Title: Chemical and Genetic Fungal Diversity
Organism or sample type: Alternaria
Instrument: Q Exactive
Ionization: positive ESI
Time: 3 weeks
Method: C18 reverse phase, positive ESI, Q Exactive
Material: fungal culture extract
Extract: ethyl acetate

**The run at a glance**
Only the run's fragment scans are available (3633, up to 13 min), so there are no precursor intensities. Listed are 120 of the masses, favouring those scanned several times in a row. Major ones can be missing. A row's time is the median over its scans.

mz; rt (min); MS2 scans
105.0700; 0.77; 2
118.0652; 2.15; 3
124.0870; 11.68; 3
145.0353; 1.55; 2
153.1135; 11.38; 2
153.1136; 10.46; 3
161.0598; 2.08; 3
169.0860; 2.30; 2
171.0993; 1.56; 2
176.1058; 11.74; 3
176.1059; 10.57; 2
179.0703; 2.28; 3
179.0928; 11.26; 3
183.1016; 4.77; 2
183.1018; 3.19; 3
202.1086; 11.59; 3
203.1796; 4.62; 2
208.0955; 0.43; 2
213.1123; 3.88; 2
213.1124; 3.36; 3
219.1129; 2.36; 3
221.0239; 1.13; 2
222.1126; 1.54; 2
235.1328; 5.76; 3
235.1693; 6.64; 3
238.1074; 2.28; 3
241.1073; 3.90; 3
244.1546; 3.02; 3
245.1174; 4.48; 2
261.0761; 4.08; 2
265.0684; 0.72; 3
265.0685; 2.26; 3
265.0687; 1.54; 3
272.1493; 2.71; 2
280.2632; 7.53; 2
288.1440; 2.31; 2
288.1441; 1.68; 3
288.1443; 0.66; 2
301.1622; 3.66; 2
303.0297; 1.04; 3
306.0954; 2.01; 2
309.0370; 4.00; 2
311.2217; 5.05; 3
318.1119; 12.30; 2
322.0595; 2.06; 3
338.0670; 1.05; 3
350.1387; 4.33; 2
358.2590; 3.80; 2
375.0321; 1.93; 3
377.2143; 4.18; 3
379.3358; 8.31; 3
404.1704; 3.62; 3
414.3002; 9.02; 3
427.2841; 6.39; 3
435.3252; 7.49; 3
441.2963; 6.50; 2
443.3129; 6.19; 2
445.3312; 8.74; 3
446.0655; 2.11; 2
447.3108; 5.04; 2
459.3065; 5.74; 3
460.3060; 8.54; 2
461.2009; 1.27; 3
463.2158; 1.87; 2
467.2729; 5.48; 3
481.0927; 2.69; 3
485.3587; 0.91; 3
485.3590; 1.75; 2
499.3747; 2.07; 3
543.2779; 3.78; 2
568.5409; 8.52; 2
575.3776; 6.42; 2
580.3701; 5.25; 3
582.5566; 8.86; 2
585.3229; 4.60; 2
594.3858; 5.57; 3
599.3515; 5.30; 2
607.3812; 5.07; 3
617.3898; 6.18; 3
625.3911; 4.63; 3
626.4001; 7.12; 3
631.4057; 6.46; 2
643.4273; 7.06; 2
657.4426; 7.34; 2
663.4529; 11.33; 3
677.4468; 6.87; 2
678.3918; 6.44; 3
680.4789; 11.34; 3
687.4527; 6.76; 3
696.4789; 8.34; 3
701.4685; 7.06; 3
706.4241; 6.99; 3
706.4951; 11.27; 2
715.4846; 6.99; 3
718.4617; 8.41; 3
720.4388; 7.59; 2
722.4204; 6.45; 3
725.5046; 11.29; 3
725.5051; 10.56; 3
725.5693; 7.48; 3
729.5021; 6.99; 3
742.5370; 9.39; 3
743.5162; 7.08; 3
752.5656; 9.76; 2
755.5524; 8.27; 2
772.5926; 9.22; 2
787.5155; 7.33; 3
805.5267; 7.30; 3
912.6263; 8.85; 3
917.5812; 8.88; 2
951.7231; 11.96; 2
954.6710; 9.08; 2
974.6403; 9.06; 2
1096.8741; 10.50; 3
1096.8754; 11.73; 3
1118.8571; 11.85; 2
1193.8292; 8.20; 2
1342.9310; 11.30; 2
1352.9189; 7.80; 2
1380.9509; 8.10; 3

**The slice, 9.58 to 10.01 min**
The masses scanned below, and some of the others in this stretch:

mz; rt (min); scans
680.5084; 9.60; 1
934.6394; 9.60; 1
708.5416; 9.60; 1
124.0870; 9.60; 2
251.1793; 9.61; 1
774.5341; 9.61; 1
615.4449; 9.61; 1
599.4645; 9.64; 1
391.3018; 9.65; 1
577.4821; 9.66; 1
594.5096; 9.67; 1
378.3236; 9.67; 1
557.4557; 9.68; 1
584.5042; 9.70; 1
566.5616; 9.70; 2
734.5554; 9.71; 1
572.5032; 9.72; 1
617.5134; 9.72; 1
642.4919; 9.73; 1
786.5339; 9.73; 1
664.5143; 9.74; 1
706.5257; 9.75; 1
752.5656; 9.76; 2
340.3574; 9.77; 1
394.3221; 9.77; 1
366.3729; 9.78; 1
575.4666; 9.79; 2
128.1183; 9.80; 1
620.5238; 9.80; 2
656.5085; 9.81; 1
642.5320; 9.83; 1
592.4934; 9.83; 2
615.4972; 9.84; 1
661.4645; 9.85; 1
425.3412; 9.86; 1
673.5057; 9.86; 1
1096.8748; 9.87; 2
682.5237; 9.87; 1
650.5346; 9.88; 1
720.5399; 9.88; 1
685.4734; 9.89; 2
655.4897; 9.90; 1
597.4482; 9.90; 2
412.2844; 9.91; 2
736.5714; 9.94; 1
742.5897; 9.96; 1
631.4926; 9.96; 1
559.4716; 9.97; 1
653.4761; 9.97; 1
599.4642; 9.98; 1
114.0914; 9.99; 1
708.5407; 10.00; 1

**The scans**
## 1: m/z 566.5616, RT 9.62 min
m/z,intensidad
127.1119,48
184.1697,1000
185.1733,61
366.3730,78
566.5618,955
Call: Likely formula C35H71N3O2 ([M+H]+, ion C35H72N3O2+).
Possible structures for C35H71N3O2 [M+H]+ (probability):
- CCCCCCCCCCCCCCCCCCCC(=O)NCCCCNCCCNC(=O)CCCCCCC (in silico) 14%
- not listed 86%
Peak formulas, by exact mass:
- 566.5618: C35H72N3O2+ (precursor)
- 366.3730: C24H48NO+
- 184.1697: C11H22NO+
- 127.1119: C8H15O+

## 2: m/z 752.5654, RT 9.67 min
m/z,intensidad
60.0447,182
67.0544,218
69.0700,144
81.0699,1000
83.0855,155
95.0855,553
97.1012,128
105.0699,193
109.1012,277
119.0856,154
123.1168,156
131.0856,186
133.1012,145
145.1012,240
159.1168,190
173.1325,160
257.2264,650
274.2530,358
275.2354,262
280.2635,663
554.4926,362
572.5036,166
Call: Likely the lipid HexCer 37:4;O3 (C43H77NO9, [M+H]+).
Peak formulas, by exact mass:
- 572.5036: C37H66NO3+
- 554.4926: C37H64NO2+
- 280.2635: C18H34NO+
- 274.2530: C19H32N+
- 257.2264: C19H29+
- 173.1325: C13H17+
- 159.1168: C12H15+
- 145.1012: C11H13+
- 133.1012: C10H13+
- 131.0856: C10H11+
- 123.1168: C9H15+
- 119.0856: C9H11+
- 109.1012: C8H13+
- 105.0699: C8H9+
- 97.1012: C7H13+
- 95.0855: C7H11+
- 83.0855: C6H11+
- 81.0699: C6H9+
- 69.0700: C5H9+
- 67.0544: C5H7+
- 60.0447: C2H6NO+

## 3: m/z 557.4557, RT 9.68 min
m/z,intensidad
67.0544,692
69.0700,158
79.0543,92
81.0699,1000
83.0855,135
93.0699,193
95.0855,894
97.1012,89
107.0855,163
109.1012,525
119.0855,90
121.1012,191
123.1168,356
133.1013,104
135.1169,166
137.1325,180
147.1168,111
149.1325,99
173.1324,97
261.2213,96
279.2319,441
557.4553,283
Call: The ion is C36H61O4+. Class: Fatty Acyls.
Peak formulas, by exact mass:
- 557.4553: C36H61O4+ (precursor)
- 279.2319: C18H31O2+
- 261.2213: C18H29O+
- 173.1324: C13H17+
- 149.1325: C11H17+
- 147.1168: C11H15+
- 137.1325: C10H17+
- 135.1169: C10H15+
- 133.1013: C10H13+
- 123.1168: C9H15+
- 121.1012: C9H13+
- 119.0855: C9H11+
- 109.1012: C8H13+
- 107.0855: C8H11+
- 97.1012: C7H13+
- 95.0855: C7H11+
- 93.0699: C7H9+
- 83.0855: C6H11+
- 81.0699: C6H9+
- 79.0543: C6H7+
- 69.0700: C5H9+
- 67.0544: C5H7+

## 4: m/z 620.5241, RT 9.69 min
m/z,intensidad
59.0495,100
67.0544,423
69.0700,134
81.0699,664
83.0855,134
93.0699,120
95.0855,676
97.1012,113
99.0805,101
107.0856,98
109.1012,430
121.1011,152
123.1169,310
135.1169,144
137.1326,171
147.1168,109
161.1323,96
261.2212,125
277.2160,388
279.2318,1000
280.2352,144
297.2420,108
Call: Likely formula C38H66O5 ([M+NH4]+, ion C38H70NO5+).
Peak formulas, by exact mass:
- 297.2420: C18H33O3+
- 279.2318: C18H31O2+
- 277.2160: C18H29O2+
- 261.2212: C18H29O+
- 161.1323: C12H17+
- 147.1168: C11H15+
- 137.1326: C10H17+
- 135.1169: C10H15+
- 123.1169: C9H15+
- 121.1011: C9H13+
- 109.1012: C8H13+
- 107.0856: C8H11+
- 99.0805: C6H11O+
- 97.1012: C7H13+
- 95.0855: C7H11+
- 93.0699: C7H9+
- 83.0855: C6H11+
- 81.0699: C6H9+
- 69.0700: C5H9+
- 67.0544: C5H7+
- 59.0495: C3H7O+

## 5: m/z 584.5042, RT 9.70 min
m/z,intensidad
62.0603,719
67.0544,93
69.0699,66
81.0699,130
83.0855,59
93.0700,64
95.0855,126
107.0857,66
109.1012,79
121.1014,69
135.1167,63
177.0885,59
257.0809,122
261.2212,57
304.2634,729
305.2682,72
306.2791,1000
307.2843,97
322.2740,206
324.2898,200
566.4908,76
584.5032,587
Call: Likely formula C38H65NO3 ([M+H]+, ion C38H66NO3+).
Possible structures for C38H65NO3 [M+H]+ (probability):
- CCC=CCC=CCC=CCCCCCCCC(=O)OCCNC(=O)CCCCCCCC=CCC=CCCCCC (in silico) 10%
- CCC=CCC=CCC=CCCCCCCCC(=O)N(CCO)C(=O)CCCCCCCC=CCC=CCCCCC (in silico) 5%
- not listed 85%
Peak formulas, by exact mass:
- 584.5032: C38H66NO3+ (precursor)
- 566.4908: C38H64NO2+
- 324.2898: C20H38NO2+
- 322.2740: C20H36NO2+
- 306.2791: C20H36NO+
- 304.2634: C20H34NO+
- 261.2212: C18H29O+
- 135.1167: C10H15+
- 121.1014: C9H13+
- 109.1012: C8H13+
- 107.0857: C8H11+
- 95.0855: C7H11+
- 93.0700: C7H9+
- 83.0855: C6H11+
- 81.0699: C6H9+
- 69.0699: C5H9+
- 67.0544: C5H7+
- 62.0603: C2H8NO+

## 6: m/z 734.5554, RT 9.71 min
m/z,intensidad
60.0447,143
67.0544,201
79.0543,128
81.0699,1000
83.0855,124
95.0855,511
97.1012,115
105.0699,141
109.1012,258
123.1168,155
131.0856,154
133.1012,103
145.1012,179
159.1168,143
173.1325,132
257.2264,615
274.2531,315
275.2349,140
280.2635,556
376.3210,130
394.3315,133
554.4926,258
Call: Elutes with scan 2, and the two masses fit one molecule, C43H77NO9, as [M+H]+ there and [M+H-H2O]+ here. Likely the lipid HexCer 37:4;O3 (C43H77NO9, [M+H-H2O]+).
Peak formulas, by exact mass:
- 554.4926: C37H64NO2+
- 394.3315: C24H44NO3+
- 376.3210: C24H42NO2+
- 280.2635: C18H34NO+
- 274.2531: C19H32N+
- 257.2264: C19H29+
- 173.1325: C13H17+
- 159.1168: C12H15+
- 145.1012: C11H13+
- 133.1012: C10H13+
- 131.0856: C10H11+
- 123.1168: C9H15+
- 109.1012: C8H13+
- 105.0699: C8H9+
- 97.1012: C7H13+
- 95.0855: C7H11+
- 83.0855: C6H11+
- 81.0699: C6H9+
- 79.0543: C6H7+
- 67.0544: C5H7+
- 60.0447: C2H6NO+

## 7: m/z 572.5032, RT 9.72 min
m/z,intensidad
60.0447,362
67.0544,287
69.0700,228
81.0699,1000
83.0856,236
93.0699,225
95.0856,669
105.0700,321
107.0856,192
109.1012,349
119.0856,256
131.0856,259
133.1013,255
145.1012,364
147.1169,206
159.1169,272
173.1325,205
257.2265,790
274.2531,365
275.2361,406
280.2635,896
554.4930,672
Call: Best ion formula, uncertain: C37H66NO3+.
Peak formulas, by exact mass:
- 554.4930: C37H64NO2+
- 280.2635: C18H34NO+
- 275.2361: C19H31O+
- 274.2531: C19H32N+
- 257.2265: C19H29+
- 173.1325: C13H17+
- 159.1169: C12H15+
- 147.1169: C11H15+
- 145.1012: C11H13+
- 133.1013: C10H13+
- 131.0856: C10H11+
- 119.0856: C9H11+
- 109.1012: C8H13+
- 107.0856: C8H11+
- 105.0700: C8H9+
- 95.0856: C7H11+
- 93.0699: C7H9+
- 83.0856: C6H11+
- 81.0699: C6H9+
- 69.0700: C5H9+
- 67.0544: C5H7+
- 60.0447: C2H6NO+

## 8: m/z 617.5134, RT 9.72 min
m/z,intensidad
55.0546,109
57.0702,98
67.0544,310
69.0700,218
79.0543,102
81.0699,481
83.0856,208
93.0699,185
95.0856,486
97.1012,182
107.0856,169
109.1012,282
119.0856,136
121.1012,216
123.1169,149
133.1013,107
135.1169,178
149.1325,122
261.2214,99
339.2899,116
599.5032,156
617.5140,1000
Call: Best ion formula, uncertain: C39H69O5+.
Peak formulas, by exact mass:
- 617.5140: C39H69O5+ (precursor)
- 599.5032: C39H67O4+
- 339.2899: C21H39O3+
- 261.2214: C18H29O+
- 149.1325: C11H17+
- 135.1169: C10H15+
- 133.1013: C10H13+
- 123.1169: C9H15+
- 121.1012: C9H13+
- 119.0856: C9H11+
- 109.1012: C8H13+
- 107.0856: C8H11+
- 97.1012: C7H13+
- 95.0856: C7H11+
- 93.0699: C7H9+
- 83.0856: C6H11+
- 81.0699: C6H9+
- 79.0543: C6H7+
- 69.0700: C5H9+
- 67.0544: C5H7+
- 57.0702: C4H9+
- 55.0546: C4H7+

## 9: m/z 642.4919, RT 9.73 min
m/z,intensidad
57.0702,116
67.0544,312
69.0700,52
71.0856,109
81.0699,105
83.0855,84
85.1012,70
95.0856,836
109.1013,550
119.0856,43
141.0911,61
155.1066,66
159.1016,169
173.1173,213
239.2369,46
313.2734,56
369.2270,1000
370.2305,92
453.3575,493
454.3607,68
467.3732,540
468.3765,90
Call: Likely formula C36H64O8 ([M+NH4]+, ion C36H68NO8+).
Peak formulas, by exact mass:
- 467.3732: C28H51O5+
- 453.3575: C27H49O5+
- 369.2270: C20H33O6+
- 313.2734: C19H37O3+
- 239.2369: C16H31O+
- 173.1173: C9H17O3+
- 159.1016: C8H15O3+
- 155.1066: C9H15O2+
- 141.0911: C8H13O2+
- 119.0856: C9H11+
- 109.1013: C8H13+
- 95.0856: C7H11+
- 85.1012: C6H13+
- 83.0855: C6H11+
- 81.0699: C6H9+
- 71.0856: C5H11+
- 69.0700: C5H9+
- 67.0544: C5H7+
- 57.0702: C4H9+

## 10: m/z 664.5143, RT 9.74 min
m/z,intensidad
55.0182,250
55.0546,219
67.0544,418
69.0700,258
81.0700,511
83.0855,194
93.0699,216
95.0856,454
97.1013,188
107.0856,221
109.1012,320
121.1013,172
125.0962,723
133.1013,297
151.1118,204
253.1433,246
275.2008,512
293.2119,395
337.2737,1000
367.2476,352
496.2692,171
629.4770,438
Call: Best ion formula, uncertain: C39H70NO7+.
Peak formulas, by exact mass:
- 629.4770: C39H65O6+
- 367.2476: C21H35O5+
- 337.2737: C21H37O3+
- 293.2119: C18H29O3+
- 275.2008: C18H27O2+
- 253.1433: C14H21O4+
- 151.1118: C10H15O+
- 133.1013: C10H13+
- 125.0962: C8H13O+
- 121.1013: C9H13+
- 109.1012: C8H13+
- 107.0856: C8H11+
- 97.1013: C7H13+
- 95.0856: C7H11+
- 93.0699: C7H9+
- 83.0855: C6H11+
- 81.0700: C6H9+
- 69.0700: C5H9+
- 67.0544: C5H7+
- 55.0546: C4H7+
- 55.0182: C3H3O+

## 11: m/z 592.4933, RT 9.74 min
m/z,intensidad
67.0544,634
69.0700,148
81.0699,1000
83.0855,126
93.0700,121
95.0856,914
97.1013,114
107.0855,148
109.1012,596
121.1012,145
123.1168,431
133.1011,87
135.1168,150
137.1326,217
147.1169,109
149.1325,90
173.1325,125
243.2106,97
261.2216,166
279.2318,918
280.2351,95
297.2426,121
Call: Likely formula C36H62O5 ([M+NH4]+, ion C36H66NO5+).
Peak formulas, by exact mass:
- 297.2426: C18H33O3+
- 279.2318: C18H31O2+
- 261.2216: C18H29O+
- 243.2106: C18H27+
- 173.1325: C13H17+
- 149.1325: C11H17+
- 147.1169: C11H15+
- 137.1326: C10H17+
- 135.1168: C10H15+
- 133.1011: C10H13+
- 123.1168: C9H15+
- 121.1012: C9H13+
- 109.1012: C8H13+
- 107.0855: C8H11+
- 97.1013: C7H13+
- 95.0856: C7H11+
- 93.0700: C7H9+
- 83.0855: C6H11+
- 81.0699: C6H9+
- 69.0700: C5H9+
- 67.0544: C5H7+

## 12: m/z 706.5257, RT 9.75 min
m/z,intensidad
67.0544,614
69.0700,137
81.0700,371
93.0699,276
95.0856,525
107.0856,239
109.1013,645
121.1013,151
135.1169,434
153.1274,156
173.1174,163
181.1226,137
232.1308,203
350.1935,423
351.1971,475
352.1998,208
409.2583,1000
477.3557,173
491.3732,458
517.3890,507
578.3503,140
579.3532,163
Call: Best ion formula, uncertain: C41H72NO8+.
Peak formulas, by exact mass:
- 517.3890: C32H53O5+
- 491.3732: C30H51O5+
- 477.3557: C29H49O5+
- 409.2583: C23H37O6+
- 351.1971: C23H27O3+
- 181.1226: C11H17O2+
- 173.1174: C9H17O3+
- 153.1274: C10H17O+
- 135.1169: C10H15+
- 121.1013: C9H13+
- 109.1013: C8H13+
- 107.0856: C8H11+
- 95.0856: C7H11+
- 93.0699: C7H9+
- 81.0700: C6H9+
- 69.0700: C5H9+
- 67.0544: C5H7+

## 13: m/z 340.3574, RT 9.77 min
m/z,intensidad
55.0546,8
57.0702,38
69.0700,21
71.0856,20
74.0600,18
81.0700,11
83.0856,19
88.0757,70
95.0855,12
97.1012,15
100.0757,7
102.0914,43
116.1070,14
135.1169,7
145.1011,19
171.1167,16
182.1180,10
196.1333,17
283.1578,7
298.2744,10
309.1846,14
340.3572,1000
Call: [M+H]+ of C22H45NO; a weak lead is Docosanamide, CCCCCCCCCCCCCCCCCCCCCC(N)=O or something close to it.
Possible structures for C22H45NO [M+H]+ (probability):
- Docosanamide, CCCCCCCCCCCCCCCCCCCCCC(N)=O 39%
- not listed 61%
Peak formulas, by exact mass:
- 340.3572: C22H46NO+ (precursor)
- 135.1169: C10H15+
- 116.1070: C6H14NO+
- 102.0914: C5H12NO+
- 100.0757: C5H10NO+
- 97.1012: C7H13+
- 95.0855: C7H11+
- 88.0757: C4H10NO+
- 83.0856: C6H11+
- 81.0700: C6H9+
- 74.0600: C3H8NO+
- 71.0856: C5H11+
- 69.0700: C5H9+
- 57.0702: C4H9+
- 55.0546: C4H7+

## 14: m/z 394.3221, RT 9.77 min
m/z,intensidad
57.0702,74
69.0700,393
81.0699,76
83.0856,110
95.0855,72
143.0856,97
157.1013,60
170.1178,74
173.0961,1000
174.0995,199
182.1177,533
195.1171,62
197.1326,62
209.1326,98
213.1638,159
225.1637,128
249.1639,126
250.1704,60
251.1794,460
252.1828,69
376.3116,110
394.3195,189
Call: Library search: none. No confident formula. Losses from the precursor: H2O to 376.3116. Small ions: 170.1178 C9H16NO2+, 157.1013 C12H13+, 143.0856 C11H11+, 95.0855 C7H11+, 83.0856 C6H11+, 81.0699 C6H9+, 69.0700 C5H9+, 57.0702 C4H9+.

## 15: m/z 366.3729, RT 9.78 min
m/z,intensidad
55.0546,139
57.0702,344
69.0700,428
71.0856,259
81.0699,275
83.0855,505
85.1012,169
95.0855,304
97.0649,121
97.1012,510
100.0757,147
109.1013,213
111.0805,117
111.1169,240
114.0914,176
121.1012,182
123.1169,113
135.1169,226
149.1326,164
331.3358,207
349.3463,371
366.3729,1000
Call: Likely formula C24H47NO ([M+H]+, ion C24H48NO+).
Peak formulas, by exact mass:
- 366.3729: C24H48NO+ (precursor)
- 349.3463: C24H45O+
- 331.3358: C24H43+
- 149.1326: C11H17+
- 135.1169: C10H15+
- 123.1169: C9H15+
- 121.1012: C9H13+
- 114.0914: C6H12NO+
- 111.1169: C8H15+
- 111.0805: C7H11O+
- 109.1013: C8H13+
- 100.0757: C5H10NO+
- 97.1012: C7H13+
- 97.0649: C6H9O+
- 95.0855: C7H11+
- 85.1012: C6H13+
- 83.0855: C6H11+
- 81.0699: C6H9+
- 71.0856: C5H11+
- 69.0700: C5H9+
- 57.0702: C4H9+
- 55.0546: C4H7+

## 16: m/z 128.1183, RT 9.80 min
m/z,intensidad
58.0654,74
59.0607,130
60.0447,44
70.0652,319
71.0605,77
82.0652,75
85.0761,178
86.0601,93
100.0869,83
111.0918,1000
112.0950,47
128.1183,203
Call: The ion is C6H14N3+.
Possible structures for C6H13N3 [M+H]+ (probability):
- 2-(2-methyl-4,5-dihydroimidazol-1-yl)ethanamine, CC1=NCCN1CCN 10%
- not listed 90%
Peak formulas, by exact mass:
- 128.1183: C6H14N3+ (precursor)
- 111.0918: C6H11N2+
- 100.0869: C4H10N3+
- 85.0761: C4H9N2+
- 82.0652: C5H8N+
- 71.0605: C3H7N2+
- 70.0652: C4H8N+
- 59.0607: C2H7N2+
- 58.0654: C3H8N+

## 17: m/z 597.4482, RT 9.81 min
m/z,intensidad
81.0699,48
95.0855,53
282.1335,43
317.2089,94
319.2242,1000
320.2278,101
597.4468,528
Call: Comes out with scan 11, and the two masses fit one molecule, C36H62O5, as [M+NH4]+ there and [M+Na]+ here. So this ion is probably C36H62NaO5+.
Peak formulas, by exact mass:
- 597.4468: C36H62NaO5+ (precursor)
- 319.2242: C18H32NaO3+
- 317.2089: C18H30NaO3+
- 95.0855: C7H11+
- 81.0699: C6H9+

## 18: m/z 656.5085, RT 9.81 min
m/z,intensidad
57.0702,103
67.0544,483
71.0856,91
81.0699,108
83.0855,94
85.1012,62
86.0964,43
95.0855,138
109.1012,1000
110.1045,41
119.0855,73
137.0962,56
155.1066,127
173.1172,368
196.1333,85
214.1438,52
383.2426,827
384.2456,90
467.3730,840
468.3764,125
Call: Best ion formula, uncertain: C37H70NO8+.
Peak formulas, by exact mass:
- 467.3730: C28H51O5+
- 383.2426: C21H35O6+
- 214.1438: C11H20NO3+
- 196.1333: C11H18NO2+
- 173.1172: C9H17O3+
- 155.1066: C9H15O2+
- 137.0962: C9H13O+
- 119.0855: C9H11+
- 109.1012: C8H13+
- 95.0855: C7H11+
- 85.1012: C6H13+
- 83.0855: C6H11+
- 81.0699: C6H9+
- 71.0856: C5H11+
- 67.0544: C5H7+
- 57.0702: C4H9+

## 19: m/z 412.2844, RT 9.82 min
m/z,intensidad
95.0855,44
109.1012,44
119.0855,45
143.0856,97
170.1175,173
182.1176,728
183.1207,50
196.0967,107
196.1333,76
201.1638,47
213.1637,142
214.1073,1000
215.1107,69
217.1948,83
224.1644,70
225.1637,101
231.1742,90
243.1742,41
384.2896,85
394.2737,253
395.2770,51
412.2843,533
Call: The ion is C26H38NO3+. Class: Prenol lipids.
Peak formulas, by exact mass:
- 412.2843: C26H38NO3+ (precursor)
- 394.2737: C26H36NO2+
- 384.2896: C25H38NO2+
- 243.1742: C17H23O+
- 231.1742: C16H23O+
- 225.1637: C17H21+
- 224.1644: C13H22NO2+
- 217.1948: C16H25+
- 213.1637: C16H21+
- 201.1638: C15H21+
- 196.1333: C11H18NO2+
- 196.0967: C10H14NO3+
- 182.1176: C10H16NO2+
- 170.1175: C9H16NO2+
- 143.0856: C11H11+
- 119.0855: C9H11+
- 109.1012: C8H13+
- 95.0855: C7H11+

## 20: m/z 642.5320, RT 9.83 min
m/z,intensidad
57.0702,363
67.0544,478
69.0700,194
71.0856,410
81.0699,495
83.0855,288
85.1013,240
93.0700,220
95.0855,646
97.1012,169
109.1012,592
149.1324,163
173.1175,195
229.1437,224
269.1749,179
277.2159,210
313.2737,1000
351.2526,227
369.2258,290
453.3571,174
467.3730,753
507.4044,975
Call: Best ion formula, uncertain: C37H72NO7+.
Peak formulas, by exact mass:
- 467.3730: C28H51O5+
- 453.3571: C27H49O5+
- 351.2526: C21H35O4+
- 313.2737: C19H37O3+
- 277.2159: C18H29O2+
- 269.1749: C15H25O4+
- 229.1437: C12H21O4+
- 173.1175: C9H17O3+
- 149.1324: C11H17+
- 109.1012: C8H13+
- 97.1012: C7H13+
- 95.0855: C7H11+
- 93.0700: C7H9+
- 85.1013: C6H13+
- 83.0855: C6H11+
- 81.0699: C6H9+
- 71.0856: C5H11+
- 69.0700: C5H9+
- 67.0544: C5H7+
- 57.0702: C4H9+

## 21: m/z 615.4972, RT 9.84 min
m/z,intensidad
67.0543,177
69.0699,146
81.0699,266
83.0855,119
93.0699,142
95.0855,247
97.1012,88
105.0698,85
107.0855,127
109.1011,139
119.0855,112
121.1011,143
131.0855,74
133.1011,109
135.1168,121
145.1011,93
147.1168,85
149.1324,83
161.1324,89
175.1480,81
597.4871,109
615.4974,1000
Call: The ion is C39H67O5+.
Peak formulas, by exact mass:
- 615.4974: C39H67O5+ (precursor)
- 597.4871: C39H65O4+
- 175.1480: C13H19+
- 161.1324: C12H17+
- 149.1324: C11H17+
- 147.1168: C11H15+
- 145.1011: C11H13+
- 135.1168: C10H15+
- 133.1011: C10H13+
- 131.0855: C10H11+
- 121.1011: C9H13+
- 119.0855: C9H11+
- 109.1011: C8H13+
- 107.0855: C8H11+
- 105.0698: C8H9+
- 97.1012: C7H13+
- 95.0855: C7H11+
- 93.0699: C7H9+
- 83.0855: C6H11+
- 81.0699: C6H9+
- 69.0699: C5H9+
- 67.0543: C5H7+

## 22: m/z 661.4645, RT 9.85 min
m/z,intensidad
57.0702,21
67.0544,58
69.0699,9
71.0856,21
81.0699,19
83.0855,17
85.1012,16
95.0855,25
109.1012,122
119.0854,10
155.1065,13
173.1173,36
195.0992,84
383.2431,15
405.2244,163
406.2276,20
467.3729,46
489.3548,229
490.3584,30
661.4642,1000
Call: Best ion formula, uncertain: C37H66NaO8+.
Peak formulas, by exact mass:
- 661.4642: C37H66NaO8+ (precursor)
- 489.3548: C28H50NaO5+
- 467.3729: C28H51O5+
- 405.2244: C21H34NaO6+
- 383.2431: C21H35O6+
- 195.0992: C9H16NaO3+
- 173.1173: C9H17O3+
- 155.1065: C9H15O2+
- 119.0854: C9H11+
- 109.1012: C8H13+
- 95.0855: C7H11+
- 85.1012: C6H13+
- 83.0855: C6H11+
- 81.0699: C6H9+
- 71.0856: C5H11+
- 69.0699: C5H9+
- 67.0544: C5H7+
- 57.0702: C4H9+

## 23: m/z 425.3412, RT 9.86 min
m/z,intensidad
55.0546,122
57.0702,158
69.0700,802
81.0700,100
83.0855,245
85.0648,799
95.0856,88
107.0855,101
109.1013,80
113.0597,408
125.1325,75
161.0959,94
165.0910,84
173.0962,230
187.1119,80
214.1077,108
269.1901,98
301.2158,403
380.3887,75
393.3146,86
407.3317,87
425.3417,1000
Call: Likely formula C29H44O2 ([M+H]+, ion C29H45O2+).
Peak formulas, by exact mass:
- 425.3417: C29H45O2+ (precursor)
- 407.3317: C29H43O+
- 393.3146: C28H41O+
- 301.2158: C20H29O2+
- 269.1901: C19H25O+
- 187.1119: C13H15O+
- 173.0962: C12H13O+
- 165.0910: C10H13O2+
- 161.0959: C11H13O+
- 125.1325: C9H17+
- 113.0597: C6H9O2+
- 109.1013: C8H13+
- 107.0855: C8H11+
- 95.0856: C7H11+
- 85.0648: C5H9O+
- 83.0855: C6H11+
- 81.0700: C6H9+
- 69.0700: C5H9+
- 57.0702: C4H9+
- 55.0546: C4H7+

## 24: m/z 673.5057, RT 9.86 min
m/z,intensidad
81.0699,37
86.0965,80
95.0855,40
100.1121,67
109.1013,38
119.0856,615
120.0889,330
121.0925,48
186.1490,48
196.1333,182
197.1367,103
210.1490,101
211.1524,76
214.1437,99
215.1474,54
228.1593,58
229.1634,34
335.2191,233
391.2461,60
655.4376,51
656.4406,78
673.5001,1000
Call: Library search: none. No confident formula. Small ions: 119.0856 C9H11+, 109.1013 C8H13+, 100.1121 C6H14N+, 95.0855 C7H11+, 86.0965 C5H12N+, 81.0699 C6H9+.

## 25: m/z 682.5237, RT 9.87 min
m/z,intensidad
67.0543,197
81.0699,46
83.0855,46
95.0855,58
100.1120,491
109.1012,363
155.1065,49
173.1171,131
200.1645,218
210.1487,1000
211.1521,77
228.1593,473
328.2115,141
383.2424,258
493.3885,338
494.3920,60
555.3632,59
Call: Best ion formula, uncertain: C39H72NO8+. This scan alone may not settle the call.
Peak formulas, by exact mass:
- 493.3885: C30H53O5+
- 383.2424: C21H35O6+
- 328.2115: C17H30NO5+
- 228.1593: C12H22NO3+
- 210.1487: C12H20NO2+
- 200.1645: C11H22NO2+
- 173.1171: C9H17O3+
- 155.1065: C9H15O2+
- 109.1012: C8H13+
- 95.0855: C7H11+
- 83.0855: C6H11+
- 81.0699: C6H9+
- 67.0543: C5H7+

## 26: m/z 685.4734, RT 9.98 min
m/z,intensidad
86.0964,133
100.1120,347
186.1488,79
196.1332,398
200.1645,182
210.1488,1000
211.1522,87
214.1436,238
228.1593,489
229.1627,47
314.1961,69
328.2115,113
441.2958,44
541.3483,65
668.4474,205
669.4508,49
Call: Likely formula C35H61N3O9 ([M+NH4]+, ion C35H65N4O9+).
Possible structures for C35H61N3O9 [M+NH4]+ (probability):
- Enniatin A1, CCC(C)C1C(=O)OC(C(C)C)C(=O)N(C)C(C(C)CC)C(=O)OC(C(C)C)C(=O)N(C)C(C(C)C)C(=O)OC(C(C)C)C(=O)N1C 10%
- CCC(C)C1C(=O)OC(C(C)C)C(=O)N(C)C(CC(C)C)C(=O)OC(C(C)C)C(=O)N(C)C(C(C)C)C(=O)OC(C(C)C)C(=O)N1C 3%
- not listed 87%
Peak formulas, by exact mass:
- 668.4474: C35H62N3O9+
- 541.3483: C28H49N2O8+
- 441.2958: C23H41N2O6+
- 328.2115: C17H30NO5+
- 314.1961: C16H28NO5+
- 228.1593: C12H22NO3+
- 214.1436: C11H20NO3+
- 210.1488: C12H20NO2+
- 200.1645: C11H22NO2+
- 196.1332: C11H18NO2+
- 186.1488: C10H20NO2+
- 100.1120: C6H14N+
- 86.0964: C5H12N+

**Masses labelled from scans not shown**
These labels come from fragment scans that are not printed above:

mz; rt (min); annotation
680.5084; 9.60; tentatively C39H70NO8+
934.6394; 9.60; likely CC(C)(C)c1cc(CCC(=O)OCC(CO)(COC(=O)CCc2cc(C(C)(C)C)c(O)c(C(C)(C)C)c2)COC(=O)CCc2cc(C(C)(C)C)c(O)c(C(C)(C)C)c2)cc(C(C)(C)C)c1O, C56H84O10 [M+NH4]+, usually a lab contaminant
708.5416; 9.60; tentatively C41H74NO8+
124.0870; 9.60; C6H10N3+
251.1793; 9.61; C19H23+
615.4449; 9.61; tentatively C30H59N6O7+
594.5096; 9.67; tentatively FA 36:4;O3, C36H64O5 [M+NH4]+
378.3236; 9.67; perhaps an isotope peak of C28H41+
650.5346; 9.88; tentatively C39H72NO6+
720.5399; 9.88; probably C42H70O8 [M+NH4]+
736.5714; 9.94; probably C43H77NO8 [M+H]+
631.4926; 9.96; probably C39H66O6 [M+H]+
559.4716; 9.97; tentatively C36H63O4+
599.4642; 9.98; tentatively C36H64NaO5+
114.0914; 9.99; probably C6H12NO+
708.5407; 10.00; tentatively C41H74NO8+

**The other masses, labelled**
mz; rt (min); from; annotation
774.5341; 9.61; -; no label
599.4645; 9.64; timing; probably [M+Na]+ of the molecule that gives 594.5096 (tentatively FA 36:4;O3)
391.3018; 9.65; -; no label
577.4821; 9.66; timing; probably [M+H]+ of the molecule that gives 594.5096 (tentatively FA 36:4;O3)
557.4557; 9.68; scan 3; C36H61O4+
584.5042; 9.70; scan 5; probably C38H65NO3 [M+H]+
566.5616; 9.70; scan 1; probably C35H71N3O2 [M+H]+
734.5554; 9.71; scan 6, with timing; probably [M+H-H2O]+ of the molecule that gives 752.5656 (likely HexCer 37:4;O3)
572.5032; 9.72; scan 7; tentatively C37H66NO3+
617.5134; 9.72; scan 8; tentatively C39H69O5+
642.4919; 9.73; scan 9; probably C36H64O8 [M+NH4]+
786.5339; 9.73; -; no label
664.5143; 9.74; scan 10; tentatively C39H70NO7+
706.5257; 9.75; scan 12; tentatively C41H72NO8+
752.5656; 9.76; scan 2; likely HexCer 37:4;O3, C43H77NO9 [M+H]+
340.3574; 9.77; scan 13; tentatively Docosanamide or an isomer, C22H45NO [M+H]+, usually a lab contaminant
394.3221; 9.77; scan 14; no label
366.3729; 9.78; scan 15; probably C24H47NO [M+H]+
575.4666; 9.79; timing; probably [M+H]+ of the molecule that gives 592.4934 (C36H62O5)
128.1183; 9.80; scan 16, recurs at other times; C6H14N3+ (perhaps background, or a peak's tail)
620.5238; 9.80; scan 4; probably C38H66O5 [M+NH4]+
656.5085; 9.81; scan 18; tentatively C37H70NO8+
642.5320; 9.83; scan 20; tentatively C37H72NO7+
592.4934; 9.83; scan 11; probably C36H62O5 [M+NH4]+
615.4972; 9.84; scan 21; C39H67O5+
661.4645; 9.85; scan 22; tentatively C37H66NaO8+
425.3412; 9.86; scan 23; probably C29H44O2 [M+H]+
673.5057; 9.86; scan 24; no label
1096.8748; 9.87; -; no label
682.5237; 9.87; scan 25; tentatively C39H72NO8+
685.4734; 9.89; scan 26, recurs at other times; probably C35H61N3O9 [M+NH4]+ (perhaps background, or a peak's tail)
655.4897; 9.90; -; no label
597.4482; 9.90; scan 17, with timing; probably [M+Na]+ of the molecule that gives 592.4934 (C36H62O5)
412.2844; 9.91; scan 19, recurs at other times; C26H38NO3+ (perhaps background, or a peak's tail)
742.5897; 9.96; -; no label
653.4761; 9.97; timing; probably [M+Na]+ of the molecule that gives 631.4926 (C39H66O6)

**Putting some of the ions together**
- At 9.67 min, 3 masses probably come from one molecule, tentatively FA 36:4;O3 (C36H64O5): 594.5096 [M+NH4]+, 577.4821 [M+H]+ and 599.4645 [M+Na]+.
- At 9.76 min, 2 masses probably come from one molecule, likely HexCer 37:4;O3 (C43H77NO9): 752.5656 [M+H]+ and 734.5554 [M+H-H2O]+.
- At 9.83 min, 3 masses probably come from one molecule, C36H62O5: 592.4934 [M+NH4]+, 575.4666 [M+H]+ and 597.4482 [M+Na]+.
- At 9.96 min, 2 masses probably come from one molecule, C39H66O6: 631.4926 [M+H]+ and 653.4761 [M+Na]+.